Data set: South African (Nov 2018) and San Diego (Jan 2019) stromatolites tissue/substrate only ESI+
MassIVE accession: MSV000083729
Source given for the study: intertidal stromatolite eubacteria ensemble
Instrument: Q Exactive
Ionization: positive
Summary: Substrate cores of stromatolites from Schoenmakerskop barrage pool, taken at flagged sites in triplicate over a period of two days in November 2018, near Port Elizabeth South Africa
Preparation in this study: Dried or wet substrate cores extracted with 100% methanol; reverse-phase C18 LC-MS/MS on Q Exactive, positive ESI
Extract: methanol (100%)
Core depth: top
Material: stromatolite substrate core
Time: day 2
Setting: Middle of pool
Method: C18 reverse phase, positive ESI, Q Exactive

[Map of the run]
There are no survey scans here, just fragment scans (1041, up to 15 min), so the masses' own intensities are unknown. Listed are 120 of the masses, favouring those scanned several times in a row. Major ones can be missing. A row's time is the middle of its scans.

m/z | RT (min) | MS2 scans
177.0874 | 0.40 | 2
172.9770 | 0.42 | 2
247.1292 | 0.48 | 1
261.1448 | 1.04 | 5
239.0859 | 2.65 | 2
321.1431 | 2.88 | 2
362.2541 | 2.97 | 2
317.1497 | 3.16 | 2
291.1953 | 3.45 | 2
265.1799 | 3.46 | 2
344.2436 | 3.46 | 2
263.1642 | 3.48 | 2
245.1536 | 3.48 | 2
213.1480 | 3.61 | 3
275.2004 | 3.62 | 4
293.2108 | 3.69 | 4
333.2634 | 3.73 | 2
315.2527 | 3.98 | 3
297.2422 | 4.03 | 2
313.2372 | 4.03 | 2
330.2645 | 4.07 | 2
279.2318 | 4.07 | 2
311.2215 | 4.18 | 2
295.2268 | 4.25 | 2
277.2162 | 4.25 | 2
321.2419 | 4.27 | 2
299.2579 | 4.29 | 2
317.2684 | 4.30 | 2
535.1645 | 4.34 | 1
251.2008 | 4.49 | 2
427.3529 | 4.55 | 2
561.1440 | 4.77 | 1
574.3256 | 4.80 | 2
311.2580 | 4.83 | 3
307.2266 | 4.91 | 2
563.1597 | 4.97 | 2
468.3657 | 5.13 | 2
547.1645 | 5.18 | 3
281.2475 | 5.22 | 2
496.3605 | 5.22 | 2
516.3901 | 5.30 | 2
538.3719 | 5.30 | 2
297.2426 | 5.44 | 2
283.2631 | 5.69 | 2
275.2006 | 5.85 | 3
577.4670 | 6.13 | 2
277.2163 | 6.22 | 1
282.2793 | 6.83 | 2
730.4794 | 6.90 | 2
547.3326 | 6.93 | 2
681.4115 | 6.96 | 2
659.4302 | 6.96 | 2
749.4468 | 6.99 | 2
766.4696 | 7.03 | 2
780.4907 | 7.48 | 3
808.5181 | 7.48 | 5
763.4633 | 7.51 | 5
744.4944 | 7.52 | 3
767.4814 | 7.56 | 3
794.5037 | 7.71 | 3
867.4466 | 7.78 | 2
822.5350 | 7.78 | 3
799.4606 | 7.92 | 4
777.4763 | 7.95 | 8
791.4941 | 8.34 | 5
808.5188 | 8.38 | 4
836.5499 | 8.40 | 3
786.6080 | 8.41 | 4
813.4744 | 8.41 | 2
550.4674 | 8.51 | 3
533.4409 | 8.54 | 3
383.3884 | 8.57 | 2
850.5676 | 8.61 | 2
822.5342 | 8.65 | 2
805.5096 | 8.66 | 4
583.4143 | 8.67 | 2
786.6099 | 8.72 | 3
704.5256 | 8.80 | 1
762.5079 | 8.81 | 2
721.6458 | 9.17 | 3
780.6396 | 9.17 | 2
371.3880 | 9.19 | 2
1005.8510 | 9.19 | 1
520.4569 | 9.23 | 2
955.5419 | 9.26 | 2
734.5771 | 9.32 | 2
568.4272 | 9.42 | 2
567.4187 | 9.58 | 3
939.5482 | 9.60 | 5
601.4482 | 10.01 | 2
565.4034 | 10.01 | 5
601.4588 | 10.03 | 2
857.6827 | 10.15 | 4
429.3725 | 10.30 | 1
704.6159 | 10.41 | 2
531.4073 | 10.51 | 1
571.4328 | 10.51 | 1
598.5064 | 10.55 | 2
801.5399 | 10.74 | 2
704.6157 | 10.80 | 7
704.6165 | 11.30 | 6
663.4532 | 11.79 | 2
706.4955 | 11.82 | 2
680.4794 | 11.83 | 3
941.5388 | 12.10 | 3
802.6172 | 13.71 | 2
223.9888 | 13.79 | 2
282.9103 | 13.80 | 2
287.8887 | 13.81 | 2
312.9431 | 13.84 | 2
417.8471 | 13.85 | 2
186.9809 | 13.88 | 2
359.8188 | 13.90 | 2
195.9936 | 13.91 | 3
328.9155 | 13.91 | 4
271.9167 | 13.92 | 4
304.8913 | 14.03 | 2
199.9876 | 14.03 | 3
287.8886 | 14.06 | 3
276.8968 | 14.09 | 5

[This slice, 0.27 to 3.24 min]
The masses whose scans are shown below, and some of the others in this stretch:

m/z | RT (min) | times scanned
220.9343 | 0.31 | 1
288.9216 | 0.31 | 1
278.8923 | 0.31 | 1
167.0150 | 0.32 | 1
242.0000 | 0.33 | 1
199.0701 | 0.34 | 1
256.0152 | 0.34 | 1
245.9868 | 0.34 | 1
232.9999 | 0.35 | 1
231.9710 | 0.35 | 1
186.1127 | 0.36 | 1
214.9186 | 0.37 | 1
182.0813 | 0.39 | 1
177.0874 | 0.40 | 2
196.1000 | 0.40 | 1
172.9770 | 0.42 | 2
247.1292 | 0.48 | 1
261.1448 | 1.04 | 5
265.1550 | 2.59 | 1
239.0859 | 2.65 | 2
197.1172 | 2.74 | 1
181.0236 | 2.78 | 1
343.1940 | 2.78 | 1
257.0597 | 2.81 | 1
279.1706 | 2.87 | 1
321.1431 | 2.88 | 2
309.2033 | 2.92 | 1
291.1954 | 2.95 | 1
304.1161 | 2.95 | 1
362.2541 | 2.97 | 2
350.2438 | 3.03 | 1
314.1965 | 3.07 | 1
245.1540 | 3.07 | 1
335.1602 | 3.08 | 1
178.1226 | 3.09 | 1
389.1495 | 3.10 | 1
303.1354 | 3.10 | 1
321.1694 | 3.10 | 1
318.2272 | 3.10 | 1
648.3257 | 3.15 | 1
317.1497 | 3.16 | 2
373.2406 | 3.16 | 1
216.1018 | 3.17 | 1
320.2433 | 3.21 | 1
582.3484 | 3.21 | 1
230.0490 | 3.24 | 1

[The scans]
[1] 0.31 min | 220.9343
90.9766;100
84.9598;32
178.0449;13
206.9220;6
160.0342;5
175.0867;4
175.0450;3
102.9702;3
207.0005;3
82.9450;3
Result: Likely inorganic or metal-containing ion.

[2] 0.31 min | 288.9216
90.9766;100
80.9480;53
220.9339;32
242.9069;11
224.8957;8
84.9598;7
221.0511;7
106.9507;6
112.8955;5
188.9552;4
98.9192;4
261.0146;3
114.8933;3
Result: Likely inorganic or metal-containing ion.

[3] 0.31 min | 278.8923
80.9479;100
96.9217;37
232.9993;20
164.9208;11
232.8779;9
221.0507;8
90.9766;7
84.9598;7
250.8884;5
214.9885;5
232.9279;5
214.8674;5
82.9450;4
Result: Likely inorganic or metal-containing ion.

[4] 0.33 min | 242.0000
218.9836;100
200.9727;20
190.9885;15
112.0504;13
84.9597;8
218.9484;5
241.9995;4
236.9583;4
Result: Likely inorganic or metal-containing ion.

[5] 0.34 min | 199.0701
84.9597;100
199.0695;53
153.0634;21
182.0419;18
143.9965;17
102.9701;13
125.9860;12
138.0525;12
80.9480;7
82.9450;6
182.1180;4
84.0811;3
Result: C6H12N2NaO4+; most likely C6H12N2O4 as [M+Na]+. No structure assigned. Some main peaks are unassigned, so the spectrum may be mixed.

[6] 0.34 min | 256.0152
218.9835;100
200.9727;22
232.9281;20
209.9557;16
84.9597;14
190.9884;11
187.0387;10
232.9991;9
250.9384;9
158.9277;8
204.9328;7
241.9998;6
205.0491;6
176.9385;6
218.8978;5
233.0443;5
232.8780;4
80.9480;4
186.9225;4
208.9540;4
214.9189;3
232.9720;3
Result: Likely inorganic or metal-containing ion.

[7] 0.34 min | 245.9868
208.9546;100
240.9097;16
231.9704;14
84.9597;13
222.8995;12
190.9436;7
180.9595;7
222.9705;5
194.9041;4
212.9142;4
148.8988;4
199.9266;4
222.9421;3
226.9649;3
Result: Likely inorganic or metal-containing ion.

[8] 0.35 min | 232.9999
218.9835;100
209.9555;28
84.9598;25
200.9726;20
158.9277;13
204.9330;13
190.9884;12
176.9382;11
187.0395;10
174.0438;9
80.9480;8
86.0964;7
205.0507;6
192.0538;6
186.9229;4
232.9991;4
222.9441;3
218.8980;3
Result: Likely inorganic or metal-containing ion.

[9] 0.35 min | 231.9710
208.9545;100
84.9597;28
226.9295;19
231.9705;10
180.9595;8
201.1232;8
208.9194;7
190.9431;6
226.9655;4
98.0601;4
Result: Likely inorganic or metal-containing ion.

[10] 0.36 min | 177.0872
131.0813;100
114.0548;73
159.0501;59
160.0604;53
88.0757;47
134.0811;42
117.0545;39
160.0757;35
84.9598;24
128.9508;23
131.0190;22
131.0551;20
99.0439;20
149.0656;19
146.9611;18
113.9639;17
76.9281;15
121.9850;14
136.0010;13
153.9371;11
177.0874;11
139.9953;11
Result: Appears at about the same time as scan 5, and the two masses fit one molecule, C6H12N2O4, as [M+Na]+ there and [M+H]+ here. That would make the ion C6H13N2O4+.
Peak formulas, by exact mass: m/z 88.0757 C4H10NO+ | m/z 99.0439 C5H7O2+ | m/z 114.0548 C5H8NO2+ | m/z 117.0545 C5H9O3+ | m/z 131.0813 C5H11N2O2+ | m/z 134.0811 C5H12NO3+ | m/z 160.0604 C6H10NO4+ | m/z 177.0874 C6H13N2O4+ (precursor)

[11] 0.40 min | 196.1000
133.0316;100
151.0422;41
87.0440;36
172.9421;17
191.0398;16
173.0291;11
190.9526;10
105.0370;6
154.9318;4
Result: Best ion formula, uncertain: C7H18NO3S+.
Peak formulas, by exact mass: m/z 87.0440 C4H7O2+ | m/z 105.0370 C4H9OS+ | m/z 133.0316 C5H9O2S+ | m/z 151.0422 C5H11O3S+

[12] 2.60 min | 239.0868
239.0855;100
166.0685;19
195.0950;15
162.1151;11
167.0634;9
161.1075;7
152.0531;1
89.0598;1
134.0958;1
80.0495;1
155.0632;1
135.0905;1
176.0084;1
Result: Small ions: 161.1075 C10H13N2+, 80.0495 C5H6N+. No confident formula. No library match.

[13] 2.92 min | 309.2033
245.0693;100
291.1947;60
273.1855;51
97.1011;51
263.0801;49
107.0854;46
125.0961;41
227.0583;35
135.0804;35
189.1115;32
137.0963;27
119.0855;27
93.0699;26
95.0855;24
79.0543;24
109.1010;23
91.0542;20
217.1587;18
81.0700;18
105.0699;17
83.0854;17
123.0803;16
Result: Small ions: 125.0961 C8H13O+, 109.1010 C8H13+, 107.0854 C8H11+, 105.0699 C8H9+, 97.1011 C7H13+, 95.0855 C7H11+, 93.0699 C7H9+, 91.0542 C7H7+, 83.0854 C6H11+, 81.0700 C6H9+, 79.0543 C6H7+. Commonly read as 91.0542 (benzyl or tropylium), though other structures fit. No confident formula. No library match.

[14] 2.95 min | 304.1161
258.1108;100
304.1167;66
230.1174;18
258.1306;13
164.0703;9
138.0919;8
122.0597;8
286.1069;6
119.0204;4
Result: Mass differences fit CH2O2 to 258.1108. Small ions: 122.0597 C7H8NO+. No confident formula. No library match.

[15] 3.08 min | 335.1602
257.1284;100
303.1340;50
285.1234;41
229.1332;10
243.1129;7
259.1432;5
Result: C17H23N2O5+; most likely C17H22N2O5 as [M+H]+. No structure assigned.
Peak formulas, by exact mass: m/z 229.1332 C14H17N2O+ | m/z 243.1129 C14H15N2O2+ | m/z 257.1284 C15H17N2O2+ | m/z 259.1432 C15H19N2O2+ | m/z 285.1234 C16H17N2O3+ | m/z 303.1340 C16H19N2O4+

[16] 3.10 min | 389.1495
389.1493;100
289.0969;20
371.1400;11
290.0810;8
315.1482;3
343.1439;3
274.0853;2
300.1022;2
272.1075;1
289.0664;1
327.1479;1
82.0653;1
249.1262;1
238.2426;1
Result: Ion formula C23H21N2O4+; adduct and structure open.
Peak formulas, by exact mass: m/z 272.1075 C19H14NO+ | m/z 274.0853 C18H12NO2+ | m/z 289.0969 C18H13N2O2+ | m/z 290.0810 C18H12NO3+ | m/z 300.1022 C20H14NO2+ | m/z 315.1482 C21H19N2O+ | m/z 327.1479 C22H19N2O+ | m/z 343.1439 C22H19N2O2+ | m/z 371.1400 C23H19N2O3+ | m/z 389.1493 C23H21N2O4+ (precursor)

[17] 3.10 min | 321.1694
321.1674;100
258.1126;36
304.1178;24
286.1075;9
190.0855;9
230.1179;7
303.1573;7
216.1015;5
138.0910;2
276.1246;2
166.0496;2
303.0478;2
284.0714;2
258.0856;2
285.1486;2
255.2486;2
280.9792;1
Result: Likely metal adduct ion.

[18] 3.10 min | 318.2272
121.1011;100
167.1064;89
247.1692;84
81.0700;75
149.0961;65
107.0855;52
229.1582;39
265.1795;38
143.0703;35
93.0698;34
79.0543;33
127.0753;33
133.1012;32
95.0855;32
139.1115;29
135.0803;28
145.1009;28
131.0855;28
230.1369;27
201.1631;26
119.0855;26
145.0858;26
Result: C16H32NO5+; most likely C16H28O5 as [M+NH4]+. No structure assigned.
Peak formulas, by exact mass: m/z 79.0543 C6H7+ | m/z 81.0700 C6H9+ | m/z 93.0698 C7H9+ | m/z 95.0855 C7H11+ | m/z 107.0855 C8H11+ | m/z 119.0855 C9H11+ | m/z 121.1011 C9H13+ | m/z 127.0753 C7H11O2+ | m/z 131.0855 C10H11+ | m/z 133.1012 C10H13+ | m/z 135.0803 C9H11O+ | m/z 139.1115 C9H15O+ | m/z 143.0703 C7H11O3+ | m/z 145.0858 C7H13O3+ | m/z 145.1009 C11H13+ | m/z 149.0961 C10H13O+ | m/z 167.1064 C10H15O2+ | m/z 201.1631 C15H21+ | m/z 229.1582 C16H21O+ | m/z 247.1692 C16H23O2+ | m/z 265.1795 C16H25O3+

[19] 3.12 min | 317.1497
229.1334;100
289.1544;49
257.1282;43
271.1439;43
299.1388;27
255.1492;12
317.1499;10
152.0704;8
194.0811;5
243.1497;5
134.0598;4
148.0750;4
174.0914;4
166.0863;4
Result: C17H21N2O4+; most likely C17H20N2O4 as [M+H]+. No structure assigned. Class: Tetrapyrroles and derivatives.
Candidates for C17H20N2O4 [M+H]+, with the chance of each: CCC1=C(C)C(=O)NC1=Cc1[nH]c(C=O)c(CCC(=O)O)c1C (in silico) (0.11) | CCC1=C(C)C(=Cc2[nH]c(C=O)c(CCC(=O)O)c2C)NC1=O (in silico) (0.05) | none of these (0.84)
Peak formulas, by exact mass: m/z 134.0598 C8H8NO+ | m/z 148.0750 C9H10NO+ | m/z 152.0704 C8H10NO2+ | m/z 174.0914 C11H12NO+ | m/z 194.0811 C10H12NO3+ | m/z 229.1334 C14H17N2O+ | m/z 243.1497 C15H19N2O+ | m/z 255.1492 C16H19N2O+ | m/z 257.1282 C15H17N2O2+ | m/z 271.1439 C16H19N2O2+ | m/z 289.1544 C16H21N2O3+ | m/z 299.1388 C17H19N2O3+ | m/z 317.1499 C17H21N2O4+ (precursor)

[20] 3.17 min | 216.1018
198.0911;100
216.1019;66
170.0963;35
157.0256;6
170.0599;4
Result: C13H14NO2+; most likely C13H13NO2 as [M+H]+. No structure assigned.
Peak formulas, by exact mass: m/z 170.0963 C12H12N+ | m/z 198.0911 C13H12NO+ | m/z 216.1019 C13H14NO2+ (precursor)

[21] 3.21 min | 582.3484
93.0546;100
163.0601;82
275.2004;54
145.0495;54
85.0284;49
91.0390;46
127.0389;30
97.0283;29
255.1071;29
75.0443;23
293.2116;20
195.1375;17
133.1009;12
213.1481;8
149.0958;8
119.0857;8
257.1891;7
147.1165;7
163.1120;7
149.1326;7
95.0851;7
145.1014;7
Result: C27H52NO12+; most likely C27H48O12 as [M+NH4]+. No structure assigned.
Peak formulas, by exact mass: m/z 75.0443 C3H7O2+ | m/z 85.0284 C4H5O2+ | m/z 91.0390 C3H7O3+ | m/z 93.0546 C3H9O3+ | m/z 95.0851 C7H11+ | m/z 97.0283 C5H5O2+ | m/z 119.0857 C9H11+ | m/z 127.0389 C6H7O3+ | m/z 133.1009 C10H13+ | m/z 145.0495 C6H9O4+ | m/z 145.1014 C11H13+ | m/z 147.1165 C11H15+ | m/z 149.0958 C10H13O+ | m/z 149.1326 C11H17+ | m/z 163.0601 C6H11O5+ | m/z 163.1120 C11H15O+ | m/z 195.1375 C12H19O2+ | m/z 213.1481 C12H21O3+ | m/z 255.1071 C9H19O8+ | m/z 257.1891 C18H25O+ | m/z 275.2004 C18H27O2+ | m/z 293.2116 C18H29O3+

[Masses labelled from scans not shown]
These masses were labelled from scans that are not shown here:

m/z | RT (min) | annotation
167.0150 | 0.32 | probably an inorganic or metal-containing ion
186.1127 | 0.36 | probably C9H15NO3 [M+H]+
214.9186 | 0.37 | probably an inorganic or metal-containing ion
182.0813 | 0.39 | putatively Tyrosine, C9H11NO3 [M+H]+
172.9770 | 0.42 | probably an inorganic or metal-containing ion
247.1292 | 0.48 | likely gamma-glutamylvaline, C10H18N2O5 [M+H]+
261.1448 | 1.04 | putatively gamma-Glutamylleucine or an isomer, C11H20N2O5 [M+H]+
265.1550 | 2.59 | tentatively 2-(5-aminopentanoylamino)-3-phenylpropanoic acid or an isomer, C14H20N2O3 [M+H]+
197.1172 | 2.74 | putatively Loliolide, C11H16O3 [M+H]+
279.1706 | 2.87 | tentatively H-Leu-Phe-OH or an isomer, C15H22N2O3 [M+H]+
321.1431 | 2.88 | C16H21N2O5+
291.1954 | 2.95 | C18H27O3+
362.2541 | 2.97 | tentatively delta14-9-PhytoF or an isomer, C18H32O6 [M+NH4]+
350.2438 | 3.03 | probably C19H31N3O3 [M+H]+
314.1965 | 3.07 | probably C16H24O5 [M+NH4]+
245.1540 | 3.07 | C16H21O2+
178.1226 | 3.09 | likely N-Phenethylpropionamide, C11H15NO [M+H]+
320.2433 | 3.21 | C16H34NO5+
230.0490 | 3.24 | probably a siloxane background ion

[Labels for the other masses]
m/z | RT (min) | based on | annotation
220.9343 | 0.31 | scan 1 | probably an inorganic or metal-containing ion
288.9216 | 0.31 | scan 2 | probably an inorganic or metal-containing ion
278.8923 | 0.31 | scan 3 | probably an inorganic or metal-containing ion
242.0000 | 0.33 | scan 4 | probably an inorganic or metal-containing ion
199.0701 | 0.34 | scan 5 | probably C6H12N2O4 [M+Na]+ (the spectrum may be mixed)
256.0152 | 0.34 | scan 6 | probably an inorganic or metal-containing ion
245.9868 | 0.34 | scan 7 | probably an inorganic or metal-containing ion
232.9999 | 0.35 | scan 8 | probably an inorganic or metal-containing ion
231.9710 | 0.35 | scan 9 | probably an inorganic or metal-containing ion
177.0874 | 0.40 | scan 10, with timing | probably [M+H]+ of the molecule that gives 199.0701 (C6H12N2O4)
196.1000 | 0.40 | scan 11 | tentatively C7H18NO3S+
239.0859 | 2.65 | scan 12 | unknown
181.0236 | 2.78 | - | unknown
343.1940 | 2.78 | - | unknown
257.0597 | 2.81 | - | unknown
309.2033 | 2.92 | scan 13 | unknown
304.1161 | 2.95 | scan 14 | unknown
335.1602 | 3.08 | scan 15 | probably C17H22N2O5 [M+H]+
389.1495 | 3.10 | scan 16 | C23H21N2O4+
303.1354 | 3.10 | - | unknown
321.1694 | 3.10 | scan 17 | probably a metal adduct ion
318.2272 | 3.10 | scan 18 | probably C16H28O5 [M+NH4]+
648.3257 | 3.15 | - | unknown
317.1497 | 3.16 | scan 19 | probably C17H20N2O4 [M+H]+
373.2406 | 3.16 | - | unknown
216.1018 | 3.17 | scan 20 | probably C13H13NO2 [M+H]+
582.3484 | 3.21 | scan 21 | probably C27H48O12 [M+NH4]+

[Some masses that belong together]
- At 0.34 min, 2 masses probably come from one molecule, C6H12N2O4: 199.0701 [M+Na]+ and 177.0874 [M+H]+.